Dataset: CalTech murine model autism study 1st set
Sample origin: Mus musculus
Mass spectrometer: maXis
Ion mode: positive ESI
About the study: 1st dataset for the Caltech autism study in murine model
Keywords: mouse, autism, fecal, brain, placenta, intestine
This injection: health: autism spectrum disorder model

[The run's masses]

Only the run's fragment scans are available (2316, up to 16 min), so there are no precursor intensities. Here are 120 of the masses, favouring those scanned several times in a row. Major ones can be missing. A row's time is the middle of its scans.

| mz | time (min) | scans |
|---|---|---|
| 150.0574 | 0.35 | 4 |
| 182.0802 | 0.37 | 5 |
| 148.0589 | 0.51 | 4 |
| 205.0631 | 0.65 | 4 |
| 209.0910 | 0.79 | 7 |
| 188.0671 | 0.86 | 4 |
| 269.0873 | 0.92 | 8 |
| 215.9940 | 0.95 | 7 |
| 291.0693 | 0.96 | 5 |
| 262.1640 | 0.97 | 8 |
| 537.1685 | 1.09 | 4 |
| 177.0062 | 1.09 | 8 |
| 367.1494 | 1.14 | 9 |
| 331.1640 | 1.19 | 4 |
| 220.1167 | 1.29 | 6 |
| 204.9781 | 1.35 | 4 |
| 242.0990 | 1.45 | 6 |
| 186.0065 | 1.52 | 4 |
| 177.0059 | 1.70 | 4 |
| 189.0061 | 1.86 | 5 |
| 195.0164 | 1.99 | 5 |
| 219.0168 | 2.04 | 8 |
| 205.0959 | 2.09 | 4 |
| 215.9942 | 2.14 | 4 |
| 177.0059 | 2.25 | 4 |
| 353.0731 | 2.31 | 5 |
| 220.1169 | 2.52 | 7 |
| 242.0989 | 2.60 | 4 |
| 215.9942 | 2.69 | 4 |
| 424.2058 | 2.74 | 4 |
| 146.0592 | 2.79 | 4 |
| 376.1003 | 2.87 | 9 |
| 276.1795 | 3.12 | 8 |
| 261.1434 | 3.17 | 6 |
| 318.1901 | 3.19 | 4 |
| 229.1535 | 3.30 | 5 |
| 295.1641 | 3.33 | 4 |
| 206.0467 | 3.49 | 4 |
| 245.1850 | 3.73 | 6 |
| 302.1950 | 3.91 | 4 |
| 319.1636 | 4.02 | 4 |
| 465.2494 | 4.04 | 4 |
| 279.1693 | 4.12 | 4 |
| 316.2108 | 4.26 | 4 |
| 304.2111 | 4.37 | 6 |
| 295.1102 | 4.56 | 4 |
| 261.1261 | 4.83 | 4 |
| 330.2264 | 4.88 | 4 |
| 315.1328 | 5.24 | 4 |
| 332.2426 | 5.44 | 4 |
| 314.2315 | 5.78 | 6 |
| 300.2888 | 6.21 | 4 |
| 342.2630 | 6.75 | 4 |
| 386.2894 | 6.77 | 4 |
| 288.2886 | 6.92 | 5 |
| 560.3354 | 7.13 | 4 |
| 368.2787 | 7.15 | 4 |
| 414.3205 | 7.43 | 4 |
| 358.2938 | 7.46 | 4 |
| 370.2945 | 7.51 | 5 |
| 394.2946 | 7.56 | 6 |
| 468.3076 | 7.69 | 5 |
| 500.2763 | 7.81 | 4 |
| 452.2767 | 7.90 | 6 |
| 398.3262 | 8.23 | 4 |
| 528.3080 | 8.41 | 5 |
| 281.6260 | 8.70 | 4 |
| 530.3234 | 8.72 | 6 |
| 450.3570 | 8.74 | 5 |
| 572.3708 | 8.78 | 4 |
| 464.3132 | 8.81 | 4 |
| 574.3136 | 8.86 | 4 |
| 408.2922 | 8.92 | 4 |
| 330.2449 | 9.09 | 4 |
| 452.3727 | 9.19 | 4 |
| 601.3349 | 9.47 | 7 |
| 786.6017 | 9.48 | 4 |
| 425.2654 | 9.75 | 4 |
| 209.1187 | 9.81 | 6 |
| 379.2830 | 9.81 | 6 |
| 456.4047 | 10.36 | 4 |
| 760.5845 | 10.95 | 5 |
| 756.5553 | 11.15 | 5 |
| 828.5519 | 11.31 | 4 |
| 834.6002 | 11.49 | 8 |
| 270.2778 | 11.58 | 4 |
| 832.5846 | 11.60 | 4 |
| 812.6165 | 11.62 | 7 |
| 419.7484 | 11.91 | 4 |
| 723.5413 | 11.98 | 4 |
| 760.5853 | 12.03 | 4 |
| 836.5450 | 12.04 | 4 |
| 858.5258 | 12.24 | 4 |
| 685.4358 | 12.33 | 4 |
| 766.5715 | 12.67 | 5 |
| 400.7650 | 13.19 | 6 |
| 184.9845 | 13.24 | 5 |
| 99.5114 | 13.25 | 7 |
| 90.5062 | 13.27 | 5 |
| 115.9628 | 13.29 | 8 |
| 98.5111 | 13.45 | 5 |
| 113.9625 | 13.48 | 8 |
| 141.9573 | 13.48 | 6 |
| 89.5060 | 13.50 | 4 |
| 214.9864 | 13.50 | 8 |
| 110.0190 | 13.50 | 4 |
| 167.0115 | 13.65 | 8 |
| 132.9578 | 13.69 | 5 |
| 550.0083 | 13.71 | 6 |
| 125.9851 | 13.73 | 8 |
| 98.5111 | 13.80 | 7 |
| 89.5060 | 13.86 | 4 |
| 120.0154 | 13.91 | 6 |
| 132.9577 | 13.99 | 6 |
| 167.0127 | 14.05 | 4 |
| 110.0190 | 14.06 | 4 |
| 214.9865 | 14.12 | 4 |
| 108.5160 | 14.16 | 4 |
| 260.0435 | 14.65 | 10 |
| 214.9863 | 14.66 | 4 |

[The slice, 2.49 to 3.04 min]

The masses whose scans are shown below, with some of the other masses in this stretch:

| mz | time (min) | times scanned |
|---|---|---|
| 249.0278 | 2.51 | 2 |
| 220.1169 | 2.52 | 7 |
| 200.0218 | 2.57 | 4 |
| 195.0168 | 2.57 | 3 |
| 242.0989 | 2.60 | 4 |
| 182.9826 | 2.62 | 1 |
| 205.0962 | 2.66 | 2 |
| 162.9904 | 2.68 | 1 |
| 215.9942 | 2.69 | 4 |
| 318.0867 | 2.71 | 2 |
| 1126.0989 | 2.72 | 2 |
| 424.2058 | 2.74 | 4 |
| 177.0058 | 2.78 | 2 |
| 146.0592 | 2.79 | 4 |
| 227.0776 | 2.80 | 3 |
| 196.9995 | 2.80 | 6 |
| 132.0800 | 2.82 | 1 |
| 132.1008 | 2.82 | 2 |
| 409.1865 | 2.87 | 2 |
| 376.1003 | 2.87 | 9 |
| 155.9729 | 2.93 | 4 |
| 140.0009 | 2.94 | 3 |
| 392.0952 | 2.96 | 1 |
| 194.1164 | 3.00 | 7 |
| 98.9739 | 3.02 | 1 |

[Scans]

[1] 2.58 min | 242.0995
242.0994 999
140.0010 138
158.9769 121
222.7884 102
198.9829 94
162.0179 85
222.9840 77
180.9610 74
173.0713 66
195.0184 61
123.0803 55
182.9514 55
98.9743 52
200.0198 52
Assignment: Ion formula C9H17NNaO5+; adduct and structure open. Another ion of the same compound would help confirm this.

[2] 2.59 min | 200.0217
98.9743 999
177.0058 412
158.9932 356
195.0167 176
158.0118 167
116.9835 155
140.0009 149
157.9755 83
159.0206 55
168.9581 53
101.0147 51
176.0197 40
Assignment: Likely calcium adduct ion: CaC6H10NO4+. Confidence 0.97.

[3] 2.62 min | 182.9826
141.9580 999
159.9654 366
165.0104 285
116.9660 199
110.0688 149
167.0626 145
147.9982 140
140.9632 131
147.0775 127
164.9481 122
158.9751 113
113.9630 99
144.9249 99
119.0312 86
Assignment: Likely inorganic or metal-containing ion. This scan alone may not settle the call. Confidence 0.65.

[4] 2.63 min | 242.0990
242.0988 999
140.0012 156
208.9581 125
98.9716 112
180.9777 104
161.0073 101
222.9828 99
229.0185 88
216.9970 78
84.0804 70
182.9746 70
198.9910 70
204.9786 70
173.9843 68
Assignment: Ion formula C9H17NNaO5+; adduct and structure open. Another ion of the same compound would help confirm this.

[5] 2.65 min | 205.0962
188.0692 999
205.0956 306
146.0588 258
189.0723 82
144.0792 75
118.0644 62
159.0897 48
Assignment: Tryptophan, C11H12N2O2, [M+H]+, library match (level 2). SMILES NC(Cc1c[nH]c2ccccc12)C(=O)O The spectrum does not separate it from O=C(O)CNCc1c[nH]c2ccccc12. (Organoheterocyclic compounds > Indoles and derivatives).
Peak assignments:
118.0644 C8H8N+ (loss of C3H5NO2)
144.0792 C10H10N+ (loss of CH3NO2)
146.0588 C9H8NO+ (loss of C2H5NO)
159.0897 C10H11N2+ (loss of CH2O2)
188.0692 C11H10NO2+ (loss of NH3)
205.0956 C11H13N2O2+ (precursor)

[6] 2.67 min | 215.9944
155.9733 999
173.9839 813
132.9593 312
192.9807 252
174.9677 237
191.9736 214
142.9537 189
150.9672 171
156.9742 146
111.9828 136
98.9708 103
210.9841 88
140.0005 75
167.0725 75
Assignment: Likely inorganic or metal-containing ion. Confidence 0.80.

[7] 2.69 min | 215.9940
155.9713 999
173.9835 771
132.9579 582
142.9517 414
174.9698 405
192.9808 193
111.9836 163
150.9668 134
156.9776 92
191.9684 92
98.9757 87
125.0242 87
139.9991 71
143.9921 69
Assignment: Likely inorganic or metal-containing ion. Confidence 0.80.

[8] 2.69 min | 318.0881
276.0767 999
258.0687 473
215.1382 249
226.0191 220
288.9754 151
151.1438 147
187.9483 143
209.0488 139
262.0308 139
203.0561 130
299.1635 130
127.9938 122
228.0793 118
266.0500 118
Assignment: Ion formula probably C17H17ClNO3+.

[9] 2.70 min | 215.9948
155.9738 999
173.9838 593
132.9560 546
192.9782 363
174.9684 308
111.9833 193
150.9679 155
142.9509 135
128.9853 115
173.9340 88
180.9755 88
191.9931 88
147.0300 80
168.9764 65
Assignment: Likely inorganic or metal-containing ion. Confidence 0.80.

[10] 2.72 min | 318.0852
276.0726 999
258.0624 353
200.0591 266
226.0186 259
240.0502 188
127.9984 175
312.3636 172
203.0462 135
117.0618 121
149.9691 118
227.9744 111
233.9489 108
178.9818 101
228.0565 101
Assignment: Mass differences fit C2H2O to 276.0726, C2H4O2 to 258.0624.

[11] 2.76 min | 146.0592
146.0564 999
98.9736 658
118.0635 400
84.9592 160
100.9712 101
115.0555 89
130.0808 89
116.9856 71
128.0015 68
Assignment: Mass differences fit CO to 118.0635. Fragments with one fitting formula: 118.0635 C8H8N+.

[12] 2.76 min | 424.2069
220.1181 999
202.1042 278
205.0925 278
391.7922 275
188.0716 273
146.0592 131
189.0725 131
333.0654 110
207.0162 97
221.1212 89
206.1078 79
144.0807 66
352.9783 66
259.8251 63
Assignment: Fragments with one fitting formula: 144.0807 C10H10N+.

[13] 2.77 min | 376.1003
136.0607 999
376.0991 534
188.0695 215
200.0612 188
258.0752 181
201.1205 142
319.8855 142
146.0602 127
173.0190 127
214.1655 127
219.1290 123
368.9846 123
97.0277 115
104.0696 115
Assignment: C12H19N5O7P+; most likely C12H18N5O7P as [M+H]+. No structure assigned. This scan alone may not settle the call. Confidence 0.74.
Peak assignments:
97.0277 C5H5O2+
104.0696 C4H10NO2+
136.0607 C5H6N5+
258.0752 C10H15N2O4P+•
376.0991 C12H19N5O7P+ (precursor)
Ranked candidates for C12H18N5O7P [M+H]+:
CCOP(=O)(O)OCC1OC(n2cnc3c(N)ncnc32)C(O)C1O 19%
other 81%

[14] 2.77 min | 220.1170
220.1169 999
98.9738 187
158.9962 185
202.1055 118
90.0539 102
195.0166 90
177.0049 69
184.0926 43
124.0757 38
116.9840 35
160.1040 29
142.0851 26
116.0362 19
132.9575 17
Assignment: Ion formula C9H18NO5+; adduct and structure open.

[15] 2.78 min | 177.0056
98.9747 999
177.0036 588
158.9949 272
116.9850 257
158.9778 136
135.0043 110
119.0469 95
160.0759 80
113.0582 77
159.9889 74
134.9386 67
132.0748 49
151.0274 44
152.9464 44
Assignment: Likely inorganic or metal-containing ion. Confidence 0.80.

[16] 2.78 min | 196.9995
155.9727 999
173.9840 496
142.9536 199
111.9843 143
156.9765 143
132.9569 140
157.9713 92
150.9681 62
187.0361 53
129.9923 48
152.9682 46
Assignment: Likely inorganic or metal-containing ion. Confidence 0.80.

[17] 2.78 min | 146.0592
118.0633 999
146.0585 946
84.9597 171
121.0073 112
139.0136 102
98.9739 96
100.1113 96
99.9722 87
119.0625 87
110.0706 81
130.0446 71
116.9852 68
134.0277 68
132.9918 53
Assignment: Ion formula probably C9H8NO+. This scan alone may not settle the call.

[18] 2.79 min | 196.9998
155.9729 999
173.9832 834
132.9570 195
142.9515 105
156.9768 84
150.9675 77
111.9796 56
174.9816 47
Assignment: Likely inorganic or metal-containing ion. Confidence 0.80.

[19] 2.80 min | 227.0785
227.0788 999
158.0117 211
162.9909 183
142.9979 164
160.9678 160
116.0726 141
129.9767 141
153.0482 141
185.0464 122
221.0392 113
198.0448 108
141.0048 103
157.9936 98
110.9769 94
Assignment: Ion formula C11H12N2NaO2+; adduct and structure open. Another ion of the same compound would help confirm this.

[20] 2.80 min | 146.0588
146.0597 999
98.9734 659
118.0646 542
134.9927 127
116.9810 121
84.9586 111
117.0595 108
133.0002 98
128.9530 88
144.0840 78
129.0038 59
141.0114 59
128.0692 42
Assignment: Ion formula C9H8NO+; adduct and structure open. This scan alone may not settle the call.

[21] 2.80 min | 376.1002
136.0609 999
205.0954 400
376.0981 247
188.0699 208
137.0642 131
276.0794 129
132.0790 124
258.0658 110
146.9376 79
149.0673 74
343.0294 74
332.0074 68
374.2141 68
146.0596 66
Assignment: C12H19N5O7P+; most likely C12H18N5O7P as [M+H]+. No structure assigned. This scan alone may not settle the call. Confidence 0.83.
Peak assignments:
132.0790 C9H10N+
136.0609 C5H6N5+
146.0596 C9H8NO+
205.0954 C11H13N2O2+
376.0981 C12H19N5O7P+ (precursor)
Ranked candidates for C12H18N5O7P [M+H]+:
CCOP(=O)(O)OCC1OC(n2cnc3c(N)ncnc32)C(O)C1O 21%
other 79%

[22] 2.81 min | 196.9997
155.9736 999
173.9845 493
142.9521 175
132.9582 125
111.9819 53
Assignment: Likely inorganic or metal-containing ion. Confidence 0.80.

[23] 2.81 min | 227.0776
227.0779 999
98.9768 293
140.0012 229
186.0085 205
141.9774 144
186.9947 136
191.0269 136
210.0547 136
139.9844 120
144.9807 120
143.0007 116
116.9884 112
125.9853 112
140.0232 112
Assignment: Ion formula probably C11H12N2NaO2+. Another ion of the same compound would help confirm this. Some main peaks are unassigned, so the spectrum may be mixed.

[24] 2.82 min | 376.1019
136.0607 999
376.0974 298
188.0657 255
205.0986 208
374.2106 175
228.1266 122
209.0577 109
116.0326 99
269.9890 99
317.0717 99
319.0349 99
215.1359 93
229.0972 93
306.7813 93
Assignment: C12H19N5O7P+; most likely C12H18N5O7P as [M+H]+. No structure assigned. This scan alone may not settle the call. Confidence 0.80.
Peak assignments:
116.0326 C4H6NO3+
136.0607 C5H6N5+
188.0657 C6H10N3O4+
205.0986 C9H18O3P+
376.0974 C12H19N5O7P+ (precursor)
Ranked candidates for C12H18N5O7P [M+H]+:
CCOP(=O)(O)OCC1OC(n2cnc3c(N)ncnc32)C(O)C1O 19%
other 81%

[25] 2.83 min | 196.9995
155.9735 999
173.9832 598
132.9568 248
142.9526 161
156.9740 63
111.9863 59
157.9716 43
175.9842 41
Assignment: Likely inorganic or metal-containing ion. Confidence 0.80.

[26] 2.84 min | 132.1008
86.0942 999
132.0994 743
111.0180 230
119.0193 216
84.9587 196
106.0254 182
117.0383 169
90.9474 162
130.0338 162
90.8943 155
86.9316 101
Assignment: Ion formula probably C6H14NO2+. This scan alone may not settle the call.

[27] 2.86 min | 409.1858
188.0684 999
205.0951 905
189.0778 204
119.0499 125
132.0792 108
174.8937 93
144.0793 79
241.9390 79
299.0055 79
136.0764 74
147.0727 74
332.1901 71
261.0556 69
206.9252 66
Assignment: Ion formula probably C22H25N4O4+. Confidence 0.87.
Peak assignments:
132.0792 C9H10N+
144.0793 C10H10N+
189.0778 C11H11NO2+•
205.0951 C11H13N2O2+

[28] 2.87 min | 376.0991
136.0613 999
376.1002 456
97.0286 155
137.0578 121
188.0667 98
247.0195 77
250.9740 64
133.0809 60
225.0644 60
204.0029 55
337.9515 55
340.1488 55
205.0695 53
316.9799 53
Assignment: C12H19N5O7P+; most likely C12H18N5O7P as [M+H]+. No structure assigned. This scan alone may not settle the call. Confidence 0.82.
Peak assignments:
97.0286 C5H5O2+
136.0613 C5H6N5+
188.0667 C4H15NO5P+
376.1002 C12H19N5O7P+ (precursor)
Ranked candidates for C12H18N5O7P [M+H]+:
CCOP(=O)(O)OCC1OC(n2cnc3c(N)ncnc32)C(O)C1O 21%
other 79%

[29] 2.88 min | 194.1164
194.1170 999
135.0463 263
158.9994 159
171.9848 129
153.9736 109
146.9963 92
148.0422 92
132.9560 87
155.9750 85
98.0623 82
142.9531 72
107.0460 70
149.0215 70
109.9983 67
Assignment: Ion formula probably C11H16NO2+. This scan alone may not settle the call.

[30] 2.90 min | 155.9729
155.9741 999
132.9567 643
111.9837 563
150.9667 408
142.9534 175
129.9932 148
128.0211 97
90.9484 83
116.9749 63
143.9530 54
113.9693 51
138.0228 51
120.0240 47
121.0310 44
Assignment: Likely inorganic or metal-containing ion. Confidence 0.80.

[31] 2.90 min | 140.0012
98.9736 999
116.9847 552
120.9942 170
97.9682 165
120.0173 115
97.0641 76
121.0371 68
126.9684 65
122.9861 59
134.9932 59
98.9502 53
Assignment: Likely inorganic or metal-containing ion. Confidence 0.80.

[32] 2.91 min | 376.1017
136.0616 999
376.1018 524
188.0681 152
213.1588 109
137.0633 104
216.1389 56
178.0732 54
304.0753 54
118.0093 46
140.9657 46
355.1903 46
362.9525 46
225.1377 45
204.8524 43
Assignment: C12H19N5O7P+; most likely C12H18N5O7P as [M+H]+. No structure assigned. Confidence 0.89. Likely class: Purine nucleotides. This scan alone may not settle the call.
Ranked candidates for C12H18N5O7P [M+H]+:
CCOP(=O)(O)OCC1OC(n2cnc3c(N)ncnc32)C(O)C1O 21%
other 79%

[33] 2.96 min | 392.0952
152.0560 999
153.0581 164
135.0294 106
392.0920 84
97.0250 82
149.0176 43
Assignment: Ion formula probably C12H19N5O8P+. Confidence 0.56.
Peak assignments:
135.0294 C5H3N4O+
149.0176 C3H5N2O5+
152.0560 C5H6N5O+
392.0920 C12H19N5O8P+ (precursor)
Ranked candidates for C12H18N5O8P [M+H]+:
COC1C(COP(=O)(O)OC)OC(n2cnc3c(=O)[nH]c(N)nc32)C1O 5%
Nc1nc2c(ncn2C2OC(COCCP(=O)(O)O)C(O)C2O)c(=O)[nH]1 4%
CCOP(=O)(O)OC1C(CO)OC(n2cnc3c(=O)[nH]c(N)nc32)C1O 4%
Nc1nc2c(ncn2C2OC(CCOCP(=O)(O)O)C(O)C2O)c(=O)[nH]1 4%
CCOc1nc(N)c2ncn(C3OC(COP(=O)(O)O)C(O)C3O)c2n1 4%
other 79%

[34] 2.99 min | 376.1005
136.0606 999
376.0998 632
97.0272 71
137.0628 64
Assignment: C12H19N5O7P+; most likely C12H18N5O7P as [M+H]+. No structure assigned. Confidence 0.97.
Peak assignments:
97.0272 C5H5O2+
136.0606 C5H6N5+
376.0998 C12H19N5O7P+ (precursor)
Ranked candidates for C12H18N5O7P [M+H]+:
CCOP(=O)(O)OCC1OC(n2cnc3c(N)ncnc32)C(O)C1O 26%
other 74%

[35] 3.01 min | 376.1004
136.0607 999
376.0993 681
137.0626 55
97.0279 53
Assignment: C12H19N5O7P+; most likely C12H18N5O7P as [M+H]+. No structure assigned. Confidence 0.97. Likely class: Purine nucleotides.
Peak assignments:
97.0279 C5H5O2+
136.0607 C5H6N5+
376.0993 C12H19N5O7P+ (precursor)
Ranked candidates for C12H18N5O7P [M+H]+:
CCOP(=O)(O)OCC1OC(n2cnc3c(N)ncnc32)C(O)C1O 26%
other 74%

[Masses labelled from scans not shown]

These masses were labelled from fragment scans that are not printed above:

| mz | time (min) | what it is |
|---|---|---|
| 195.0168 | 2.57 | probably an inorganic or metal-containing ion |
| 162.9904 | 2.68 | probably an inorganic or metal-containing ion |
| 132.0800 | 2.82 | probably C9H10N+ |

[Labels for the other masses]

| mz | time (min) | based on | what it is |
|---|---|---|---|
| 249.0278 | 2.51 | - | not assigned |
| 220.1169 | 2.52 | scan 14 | probably C9H18NO5+ |
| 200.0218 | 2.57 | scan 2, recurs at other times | probably a calcium adduct ion (perhaps background, or a peak's tail) |
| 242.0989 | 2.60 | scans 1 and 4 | probably C9H17NNaO5+ |
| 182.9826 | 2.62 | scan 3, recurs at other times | probably an inorganic or metal-containing ion (perhaps background, or a peak's tail) |
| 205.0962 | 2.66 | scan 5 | putatively Tryptophan or an isomer, C11H12N2O2 [M+H]+ |
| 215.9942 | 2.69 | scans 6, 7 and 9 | probably an inorganic or metal-containing ion |
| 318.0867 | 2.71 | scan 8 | tentatively C17H17ClNO3+ |
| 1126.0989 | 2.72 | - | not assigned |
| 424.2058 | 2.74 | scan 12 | not assigned |
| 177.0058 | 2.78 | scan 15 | probably an inorganic or metal-containing ion |
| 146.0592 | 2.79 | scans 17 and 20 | tentatively C9H8NO+ |
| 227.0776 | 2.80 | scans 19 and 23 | probably C11H12N2NaO2+ |
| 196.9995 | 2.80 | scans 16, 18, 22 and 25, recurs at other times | probably an inorganic or metal-containing ion (perhaps background, or a peak's tail) |
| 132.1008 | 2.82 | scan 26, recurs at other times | tentatively C6H14NO2+ (perhaps background, or a peak's tail) |
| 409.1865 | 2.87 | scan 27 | tentatively C22H25N4O4+ |
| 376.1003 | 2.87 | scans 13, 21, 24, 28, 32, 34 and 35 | probably C12H18N5O7P [M+H]+ |
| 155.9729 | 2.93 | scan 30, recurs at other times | probably an inorganic or metal-containing ion (perhaps background, or a peak's tail) |
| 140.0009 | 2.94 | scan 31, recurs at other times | probably an inorganic or metal-containing ion (perhaps background, or a peak's tail) |
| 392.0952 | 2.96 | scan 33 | tentatively C12H19N5O8P+ |
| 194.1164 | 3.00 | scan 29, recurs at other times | tentatively C11H16NO2+ (perhaps background, or a peak's tail) |
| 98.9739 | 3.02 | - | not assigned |